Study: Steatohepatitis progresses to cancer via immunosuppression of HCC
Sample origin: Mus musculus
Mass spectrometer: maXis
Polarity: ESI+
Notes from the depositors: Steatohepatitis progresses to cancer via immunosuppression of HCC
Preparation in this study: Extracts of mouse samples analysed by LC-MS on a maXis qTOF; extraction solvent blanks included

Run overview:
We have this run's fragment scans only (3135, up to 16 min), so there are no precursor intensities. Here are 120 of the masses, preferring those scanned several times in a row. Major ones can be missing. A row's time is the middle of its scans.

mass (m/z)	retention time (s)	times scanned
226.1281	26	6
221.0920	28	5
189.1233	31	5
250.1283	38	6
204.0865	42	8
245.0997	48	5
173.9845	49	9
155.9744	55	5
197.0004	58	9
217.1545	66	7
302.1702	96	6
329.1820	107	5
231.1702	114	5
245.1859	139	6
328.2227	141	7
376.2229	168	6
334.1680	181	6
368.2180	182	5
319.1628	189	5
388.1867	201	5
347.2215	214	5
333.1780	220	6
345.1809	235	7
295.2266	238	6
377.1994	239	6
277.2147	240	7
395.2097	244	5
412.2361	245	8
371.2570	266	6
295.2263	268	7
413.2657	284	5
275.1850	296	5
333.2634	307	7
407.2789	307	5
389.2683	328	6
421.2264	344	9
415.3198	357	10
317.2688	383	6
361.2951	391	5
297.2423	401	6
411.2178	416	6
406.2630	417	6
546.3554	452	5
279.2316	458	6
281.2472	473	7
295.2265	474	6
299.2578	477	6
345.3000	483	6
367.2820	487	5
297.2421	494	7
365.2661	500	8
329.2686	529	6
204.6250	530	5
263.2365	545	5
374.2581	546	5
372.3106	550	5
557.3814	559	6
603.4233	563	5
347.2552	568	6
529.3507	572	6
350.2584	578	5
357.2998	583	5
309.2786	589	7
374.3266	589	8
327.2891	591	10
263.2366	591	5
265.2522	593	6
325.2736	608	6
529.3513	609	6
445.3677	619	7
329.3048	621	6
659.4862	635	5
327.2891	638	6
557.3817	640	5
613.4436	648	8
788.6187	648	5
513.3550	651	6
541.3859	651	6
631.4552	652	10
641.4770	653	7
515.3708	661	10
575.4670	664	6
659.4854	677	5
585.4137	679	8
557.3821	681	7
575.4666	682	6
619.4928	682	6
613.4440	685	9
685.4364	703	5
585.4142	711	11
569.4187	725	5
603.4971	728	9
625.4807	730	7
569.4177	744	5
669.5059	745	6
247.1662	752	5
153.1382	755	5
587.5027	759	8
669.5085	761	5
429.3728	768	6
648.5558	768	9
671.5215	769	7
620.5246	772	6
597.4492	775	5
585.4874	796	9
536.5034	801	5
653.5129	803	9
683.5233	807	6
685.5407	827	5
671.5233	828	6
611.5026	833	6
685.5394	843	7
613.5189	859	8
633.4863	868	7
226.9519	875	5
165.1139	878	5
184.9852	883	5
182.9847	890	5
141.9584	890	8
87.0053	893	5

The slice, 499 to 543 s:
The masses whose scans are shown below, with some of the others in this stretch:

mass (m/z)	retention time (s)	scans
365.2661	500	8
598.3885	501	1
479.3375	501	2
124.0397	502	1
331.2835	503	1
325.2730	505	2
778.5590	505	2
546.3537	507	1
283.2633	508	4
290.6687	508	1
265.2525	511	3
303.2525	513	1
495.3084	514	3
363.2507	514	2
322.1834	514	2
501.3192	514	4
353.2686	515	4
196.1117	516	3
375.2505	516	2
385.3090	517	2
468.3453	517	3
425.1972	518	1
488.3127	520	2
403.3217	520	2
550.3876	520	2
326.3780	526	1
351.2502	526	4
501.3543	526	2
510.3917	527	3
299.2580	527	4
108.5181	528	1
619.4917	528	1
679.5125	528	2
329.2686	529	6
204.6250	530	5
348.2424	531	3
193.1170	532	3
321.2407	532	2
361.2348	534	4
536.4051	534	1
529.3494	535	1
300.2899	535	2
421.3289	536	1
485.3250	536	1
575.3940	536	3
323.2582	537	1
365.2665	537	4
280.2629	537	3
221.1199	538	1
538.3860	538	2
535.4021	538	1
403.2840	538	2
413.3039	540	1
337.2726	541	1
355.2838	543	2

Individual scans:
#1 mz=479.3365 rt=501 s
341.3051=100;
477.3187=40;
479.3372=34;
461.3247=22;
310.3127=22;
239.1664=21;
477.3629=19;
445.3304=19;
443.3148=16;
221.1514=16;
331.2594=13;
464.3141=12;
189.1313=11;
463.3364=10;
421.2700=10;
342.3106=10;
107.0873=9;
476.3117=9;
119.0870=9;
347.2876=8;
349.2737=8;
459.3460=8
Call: Tentative composition C28H47O6+.

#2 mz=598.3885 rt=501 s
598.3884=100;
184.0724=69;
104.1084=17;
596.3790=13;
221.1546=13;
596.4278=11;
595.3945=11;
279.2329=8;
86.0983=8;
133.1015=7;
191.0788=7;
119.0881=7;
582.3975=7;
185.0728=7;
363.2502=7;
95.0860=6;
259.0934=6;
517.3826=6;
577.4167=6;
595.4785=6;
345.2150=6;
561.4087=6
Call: lysophosphatidylcholine; LPC 24:5; C32H56NO7P; [M+H]+. The chain is known only by its carbons and double bonds.
Assigned peaks:
  598.3884: precursor
  279.2329: C18H31O2+
  259.0934: C8H20O7P+
  221.1546: C14H21O2+
  133.1015: C10H13+
  95.0860: C7H11+

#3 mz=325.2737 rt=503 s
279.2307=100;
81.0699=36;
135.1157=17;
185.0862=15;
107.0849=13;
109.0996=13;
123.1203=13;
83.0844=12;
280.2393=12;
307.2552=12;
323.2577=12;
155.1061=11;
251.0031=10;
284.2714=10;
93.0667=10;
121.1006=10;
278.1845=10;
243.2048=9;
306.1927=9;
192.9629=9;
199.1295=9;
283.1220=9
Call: The ion is C20H37O3+. (p = 0.93).
Assigned peaks:
  279.2307: C18H31O2+ (C2H6O lost)
  155.1061: C9H15O2+
  121.1006: C9H13+
  107.0849: C8H11+
  81.0699: C6H9+

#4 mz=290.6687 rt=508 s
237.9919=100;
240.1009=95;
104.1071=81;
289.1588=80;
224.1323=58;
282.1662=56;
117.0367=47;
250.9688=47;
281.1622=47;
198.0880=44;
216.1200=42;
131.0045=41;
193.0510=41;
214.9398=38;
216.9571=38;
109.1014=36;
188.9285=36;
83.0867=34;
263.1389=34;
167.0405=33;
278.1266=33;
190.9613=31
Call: No confident formula. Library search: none.

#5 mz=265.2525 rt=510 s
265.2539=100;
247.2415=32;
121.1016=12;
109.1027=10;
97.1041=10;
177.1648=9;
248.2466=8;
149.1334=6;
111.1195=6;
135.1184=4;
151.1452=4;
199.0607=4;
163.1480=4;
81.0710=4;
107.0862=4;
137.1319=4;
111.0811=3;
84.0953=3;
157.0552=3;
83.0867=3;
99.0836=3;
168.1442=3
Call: The ion is C18H33O+. (p = 1.00).
Assigned peaks:
  265.2539: precursor
  247.2415: C18H31+ (H2O lost)
  177.1648: C13H21+ (C5H12O lost)
  163.1480: C12H19+
  149.1334: C11H17+
  137.1319: C10H17+
  121.1016: C9H13+
  111.0811: C7H11O+
  107.0862: C8H11+

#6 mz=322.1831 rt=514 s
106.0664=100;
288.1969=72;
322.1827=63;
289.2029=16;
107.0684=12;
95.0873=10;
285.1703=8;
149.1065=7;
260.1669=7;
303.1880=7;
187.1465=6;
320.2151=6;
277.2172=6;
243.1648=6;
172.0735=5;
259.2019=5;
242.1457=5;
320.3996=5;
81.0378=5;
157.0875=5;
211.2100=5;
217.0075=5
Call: Losses from the precursor: H2S to 288.1969. Small ions: 149.1065 C9H13N2+. No confident formula. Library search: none.

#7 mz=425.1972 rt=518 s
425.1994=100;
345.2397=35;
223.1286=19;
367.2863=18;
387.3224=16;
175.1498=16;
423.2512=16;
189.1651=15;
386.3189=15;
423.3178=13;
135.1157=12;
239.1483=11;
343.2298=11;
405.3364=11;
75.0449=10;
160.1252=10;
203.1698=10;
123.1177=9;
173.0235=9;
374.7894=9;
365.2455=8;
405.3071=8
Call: Losses from the precursor: SO3 to 345.2397. Small ions: 123.1177 C9H15+, 75.0449 C3H7O2+. No confident formula. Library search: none.

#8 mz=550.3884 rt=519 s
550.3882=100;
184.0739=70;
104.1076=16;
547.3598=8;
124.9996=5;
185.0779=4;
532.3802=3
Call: Fragments are those of a lysophosphatidylcholine. Mass fits LPC 20:1, C28H56NO7P, as [M+H]+. The chain is known only by its carbons and double bonds.
Assigned peaks:
  550.3882: precursor
  184.0739: C5H15NO4P+
  124.9996: C2H6O4P+
  104.1076: C5H14NO+

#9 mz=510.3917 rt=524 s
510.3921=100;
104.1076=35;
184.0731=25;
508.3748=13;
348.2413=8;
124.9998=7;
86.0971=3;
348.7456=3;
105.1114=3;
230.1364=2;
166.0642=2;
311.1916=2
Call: Tentative: LPC O-18:0 (C26H56NO6P, [M+H]+). Branching and the place of the chain on the backbone are not determined.
Assigned peaks:
  510.3921: precursor
  184.0731: C5H15NO4P+
  124.9998: C2H6O4P+
  104.1076: C5H14NO+
  86.0971: C5H12N+

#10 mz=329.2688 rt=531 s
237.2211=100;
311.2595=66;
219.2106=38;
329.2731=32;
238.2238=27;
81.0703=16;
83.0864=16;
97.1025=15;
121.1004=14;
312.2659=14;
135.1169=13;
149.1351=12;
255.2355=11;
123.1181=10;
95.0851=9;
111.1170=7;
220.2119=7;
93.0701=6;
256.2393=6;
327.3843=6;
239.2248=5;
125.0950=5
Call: The ion is C19H37O4+. (p = 1.00).
Assigned peaks:
  311.2595: C19H35O3+ (H2O lost)
  237.2211: C16H29O+ (C3H8O3 lost)
  219.2106: C16H27+
  135.1169: C10H15+
  121.1004: C9H13+
  111.1170: C8H15+
  95.0851: C7H11+
  93.0701: C7H9+
  83.0864: C6H11+
  81.0703: C6H9+

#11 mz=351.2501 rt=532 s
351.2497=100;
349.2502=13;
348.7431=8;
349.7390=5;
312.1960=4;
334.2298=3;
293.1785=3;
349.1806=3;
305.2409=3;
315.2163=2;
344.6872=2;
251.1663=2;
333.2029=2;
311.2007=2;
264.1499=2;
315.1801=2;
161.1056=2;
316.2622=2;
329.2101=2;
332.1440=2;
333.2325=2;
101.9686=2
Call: The ion is C19H36NaO4+. Another ion of the same compound would help confirm this.

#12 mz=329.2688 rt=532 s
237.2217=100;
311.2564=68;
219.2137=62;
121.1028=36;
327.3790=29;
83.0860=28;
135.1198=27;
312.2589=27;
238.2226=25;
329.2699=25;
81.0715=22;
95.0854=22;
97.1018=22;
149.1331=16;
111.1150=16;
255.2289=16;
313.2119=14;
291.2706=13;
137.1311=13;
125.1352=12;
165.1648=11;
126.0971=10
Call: The ion is C19H37O4+. A better scan would help confirm this.

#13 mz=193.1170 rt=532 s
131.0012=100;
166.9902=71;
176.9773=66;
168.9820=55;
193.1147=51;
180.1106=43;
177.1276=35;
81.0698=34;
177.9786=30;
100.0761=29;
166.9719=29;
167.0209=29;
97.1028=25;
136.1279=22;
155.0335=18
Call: Small ions: 100.0761 C5H10NO+. No confident formula. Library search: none.

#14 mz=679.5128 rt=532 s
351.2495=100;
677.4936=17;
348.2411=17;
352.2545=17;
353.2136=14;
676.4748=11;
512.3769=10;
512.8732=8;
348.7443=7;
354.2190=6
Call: Likely the lipid MG 16:1 (C19H36O4, [2M+Na]+). Another ion of the same compound would help confirm this. (p = 0.73).
Assigned peaks:
  351.2495: C19H36NaO4+

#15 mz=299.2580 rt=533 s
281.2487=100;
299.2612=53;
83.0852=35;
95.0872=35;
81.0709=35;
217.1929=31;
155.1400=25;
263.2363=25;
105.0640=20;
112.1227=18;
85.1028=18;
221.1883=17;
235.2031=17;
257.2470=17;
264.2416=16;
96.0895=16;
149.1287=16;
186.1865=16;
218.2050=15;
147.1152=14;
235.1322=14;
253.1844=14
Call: Losses from the precursor: H2O to 281.2487, 2 H2O to 263.2363, C2H2O to 257.2470. Small ions: 83.0852 C6H11+. No confident formula. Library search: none.

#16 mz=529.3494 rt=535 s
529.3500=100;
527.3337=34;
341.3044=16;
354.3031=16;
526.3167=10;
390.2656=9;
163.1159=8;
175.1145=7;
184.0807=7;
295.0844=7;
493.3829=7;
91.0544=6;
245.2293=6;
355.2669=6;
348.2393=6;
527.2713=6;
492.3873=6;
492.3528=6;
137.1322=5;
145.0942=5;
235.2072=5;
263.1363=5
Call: Small ions: 137.1322 C10H17+, 91.0544 C7H7+. Often a marker: 91.0544 (benzyl or tropylium); isomers are possible. No confident formula. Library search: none.

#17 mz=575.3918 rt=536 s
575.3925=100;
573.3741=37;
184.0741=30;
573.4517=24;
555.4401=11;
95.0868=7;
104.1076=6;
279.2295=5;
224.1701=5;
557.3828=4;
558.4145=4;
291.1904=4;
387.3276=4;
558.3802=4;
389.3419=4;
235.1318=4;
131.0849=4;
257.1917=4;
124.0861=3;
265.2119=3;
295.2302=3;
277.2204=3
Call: Losses from the precursor: H2O to 557.3828. Small ions: 131.0849 C10H11+, 104.1076 C5H14NO+. Often a marker: 104.1076 (choline); isomers are possible. No confident formula. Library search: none.

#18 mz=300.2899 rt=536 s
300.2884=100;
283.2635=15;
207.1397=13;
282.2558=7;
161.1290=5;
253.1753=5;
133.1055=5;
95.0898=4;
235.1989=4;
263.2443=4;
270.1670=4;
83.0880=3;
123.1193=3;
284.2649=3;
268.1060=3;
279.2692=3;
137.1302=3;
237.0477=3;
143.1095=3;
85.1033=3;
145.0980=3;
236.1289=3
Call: The ion is C18H38NO2+.

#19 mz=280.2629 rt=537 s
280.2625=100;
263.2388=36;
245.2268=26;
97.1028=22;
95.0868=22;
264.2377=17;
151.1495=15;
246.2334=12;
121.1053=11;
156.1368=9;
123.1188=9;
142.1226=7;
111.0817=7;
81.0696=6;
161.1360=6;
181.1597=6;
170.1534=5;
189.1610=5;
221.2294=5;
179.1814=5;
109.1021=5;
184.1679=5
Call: Tentative composition C18H34NO+.

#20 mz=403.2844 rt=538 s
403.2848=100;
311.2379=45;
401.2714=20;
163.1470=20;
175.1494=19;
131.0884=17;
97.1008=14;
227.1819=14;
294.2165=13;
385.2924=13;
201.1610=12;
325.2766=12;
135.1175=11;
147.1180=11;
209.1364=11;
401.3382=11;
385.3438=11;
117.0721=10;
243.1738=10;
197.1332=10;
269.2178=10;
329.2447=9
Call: Tentative composition C25H39O4+.

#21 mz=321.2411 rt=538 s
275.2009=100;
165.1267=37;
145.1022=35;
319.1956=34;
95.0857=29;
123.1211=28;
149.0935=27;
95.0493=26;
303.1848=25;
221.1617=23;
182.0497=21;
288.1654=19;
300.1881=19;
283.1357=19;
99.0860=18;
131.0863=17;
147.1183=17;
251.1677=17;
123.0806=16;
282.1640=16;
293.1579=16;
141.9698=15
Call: Small ions: 95.0857 C7H11+, 95.0493 C6H7O+. Ranked ion formulas (unconfirmed): C20H33O3+, score 0.21. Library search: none.

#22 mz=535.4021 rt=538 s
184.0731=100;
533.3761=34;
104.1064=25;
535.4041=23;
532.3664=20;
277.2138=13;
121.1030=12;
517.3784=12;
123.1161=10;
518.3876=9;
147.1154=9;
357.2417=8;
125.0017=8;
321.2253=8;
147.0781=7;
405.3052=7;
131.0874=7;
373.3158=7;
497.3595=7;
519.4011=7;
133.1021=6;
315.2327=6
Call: Small ions: 133.1021 C10H13+, 123.1161 C9H15+, 104.1064 C5H14NO+. Often a marker: 104.1064 (choline); isomers are possible. No confident formula. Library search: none.

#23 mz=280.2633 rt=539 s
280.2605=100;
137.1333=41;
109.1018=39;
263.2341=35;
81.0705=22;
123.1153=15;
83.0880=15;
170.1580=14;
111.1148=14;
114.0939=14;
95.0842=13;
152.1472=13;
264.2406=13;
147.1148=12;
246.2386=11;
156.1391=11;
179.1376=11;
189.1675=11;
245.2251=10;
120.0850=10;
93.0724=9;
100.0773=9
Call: Small ions: 156.1391 C9H18NO+, 137.1333 C10H17+, 109.1018 C8H13+, 81.0705 C6H9+. No confident formula. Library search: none.

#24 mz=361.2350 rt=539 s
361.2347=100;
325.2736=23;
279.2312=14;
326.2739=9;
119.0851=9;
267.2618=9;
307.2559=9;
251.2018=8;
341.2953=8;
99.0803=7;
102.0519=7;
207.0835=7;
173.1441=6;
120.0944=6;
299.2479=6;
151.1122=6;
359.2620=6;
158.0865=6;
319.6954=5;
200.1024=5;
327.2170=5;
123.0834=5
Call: Small ions: 151.1122 C10H15O+, 119.0851 C9H11+. No confident formula. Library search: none.

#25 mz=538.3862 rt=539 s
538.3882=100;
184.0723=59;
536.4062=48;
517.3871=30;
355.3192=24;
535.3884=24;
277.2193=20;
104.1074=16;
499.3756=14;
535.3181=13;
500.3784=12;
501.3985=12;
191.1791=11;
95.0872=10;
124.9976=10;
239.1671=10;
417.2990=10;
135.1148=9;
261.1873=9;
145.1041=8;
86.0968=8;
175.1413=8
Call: [M+H]+ of LPC 19:0, C27H56NO7P (rule-based lipid annotation). The spectrum gives chain length, not branching or attachment site.
Assigned peaks:
  538.3882: precursor
  499.3756: C25H56O7P+ (C2HN lost)
  355.3192: C22H43O3+
  239.1671: C17H21N+•
  191.1791: C14H23+
  104.1074: C5H14NO+
  86.0968: C5H12N+

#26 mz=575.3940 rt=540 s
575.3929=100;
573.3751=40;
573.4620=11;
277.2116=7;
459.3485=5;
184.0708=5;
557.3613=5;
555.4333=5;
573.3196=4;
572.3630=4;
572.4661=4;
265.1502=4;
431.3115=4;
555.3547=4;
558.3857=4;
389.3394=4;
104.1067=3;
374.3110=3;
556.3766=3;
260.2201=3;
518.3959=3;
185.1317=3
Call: Tentative composition C32H56NaO7+. A better scan would help confirm this.

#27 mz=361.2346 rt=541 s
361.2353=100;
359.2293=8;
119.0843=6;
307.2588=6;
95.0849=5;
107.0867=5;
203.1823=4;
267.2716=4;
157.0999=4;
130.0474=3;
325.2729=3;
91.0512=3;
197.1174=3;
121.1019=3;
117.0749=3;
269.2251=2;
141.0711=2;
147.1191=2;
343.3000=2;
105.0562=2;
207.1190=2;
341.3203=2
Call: Tentative composition C20H34NaO4+.

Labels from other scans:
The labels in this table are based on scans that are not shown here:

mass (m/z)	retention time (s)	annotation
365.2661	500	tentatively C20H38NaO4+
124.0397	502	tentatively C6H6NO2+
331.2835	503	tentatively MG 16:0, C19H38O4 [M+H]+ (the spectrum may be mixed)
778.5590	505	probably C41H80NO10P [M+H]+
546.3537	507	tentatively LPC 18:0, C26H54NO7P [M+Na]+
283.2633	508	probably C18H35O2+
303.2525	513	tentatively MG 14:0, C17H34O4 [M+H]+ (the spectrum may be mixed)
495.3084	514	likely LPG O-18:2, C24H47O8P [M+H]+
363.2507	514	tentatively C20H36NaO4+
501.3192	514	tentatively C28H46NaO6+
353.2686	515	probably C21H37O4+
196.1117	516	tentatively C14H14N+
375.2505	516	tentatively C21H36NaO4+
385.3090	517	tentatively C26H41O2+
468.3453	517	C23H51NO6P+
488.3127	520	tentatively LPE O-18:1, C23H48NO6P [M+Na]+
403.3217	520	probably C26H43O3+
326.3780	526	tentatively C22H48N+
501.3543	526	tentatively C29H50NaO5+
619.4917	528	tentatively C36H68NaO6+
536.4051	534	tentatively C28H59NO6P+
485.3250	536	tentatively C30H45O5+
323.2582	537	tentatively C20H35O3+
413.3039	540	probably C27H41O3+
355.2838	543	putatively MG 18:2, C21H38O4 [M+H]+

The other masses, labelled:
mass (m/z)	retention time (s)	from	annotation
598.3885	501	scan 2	LPC 24:5, C32H56NO7P [M+H]+
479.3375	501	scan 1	tentatively C28H47O6+
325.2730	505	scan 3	C20H37O3+
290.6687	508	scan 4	unlabelled
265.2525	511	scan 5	C18H33O+
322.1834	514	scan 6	unlabelled
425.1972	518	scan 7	unlabelled
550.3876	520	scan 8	LPC 20:1, C28H56NO7P [M+H]+
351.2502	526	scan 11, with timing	probably [M+Na]+ of the molecule that gives 679.5125 (likely MG 16:1)
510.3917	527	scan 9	tentatively LPC O-18:0 or an isomer, C26H56NO6P [M+H]+
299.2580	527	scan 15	unlabelled
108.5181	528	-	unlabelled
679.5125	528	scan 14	likely MG 16:1, C19H36O4 [2M+Na]+
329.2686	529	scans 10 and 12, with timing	probably [M+H]+ of the molecule that gives 679.5125 (likely MG 16:1)
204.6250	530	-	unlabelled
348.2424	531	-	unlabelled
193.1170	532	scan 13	unlabelled
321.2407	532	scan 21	unlabelled
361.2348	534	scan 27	tentatively C20H34NaO4+
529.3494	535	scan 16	unlabelled
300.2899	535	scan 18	probably C18H38NO2+
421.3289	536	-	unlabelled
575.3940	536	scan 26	tentatively C32H56NaO7+
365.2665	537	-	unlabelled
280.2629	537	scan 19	tentatively C18H34NO+
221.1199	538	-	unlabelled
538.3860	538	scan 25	LPC 19:0, C27H56NO7P [M+H]+
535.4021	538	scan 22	unlabelled
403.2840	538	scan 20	tentatively C25H39O4+
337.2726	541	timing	probably [M+H-H2O]+ of the molecule that gives 355.2838 (putatively MG 18:2)

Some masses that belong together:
- At 528 s, 3 masses probably come from one molecule, likely MG 16:1 (C19H36O4): 679.5125 [2M+Na]+, 329.2686 [M+H]+ and 351.2502 [M+Na]+.
- At 543 s, 2 masses probably come from one molecule, putatively MG 18:2 (C21H38O4): 355.2838 [M+H]+ and 337.2726 [M+H-H2O]+.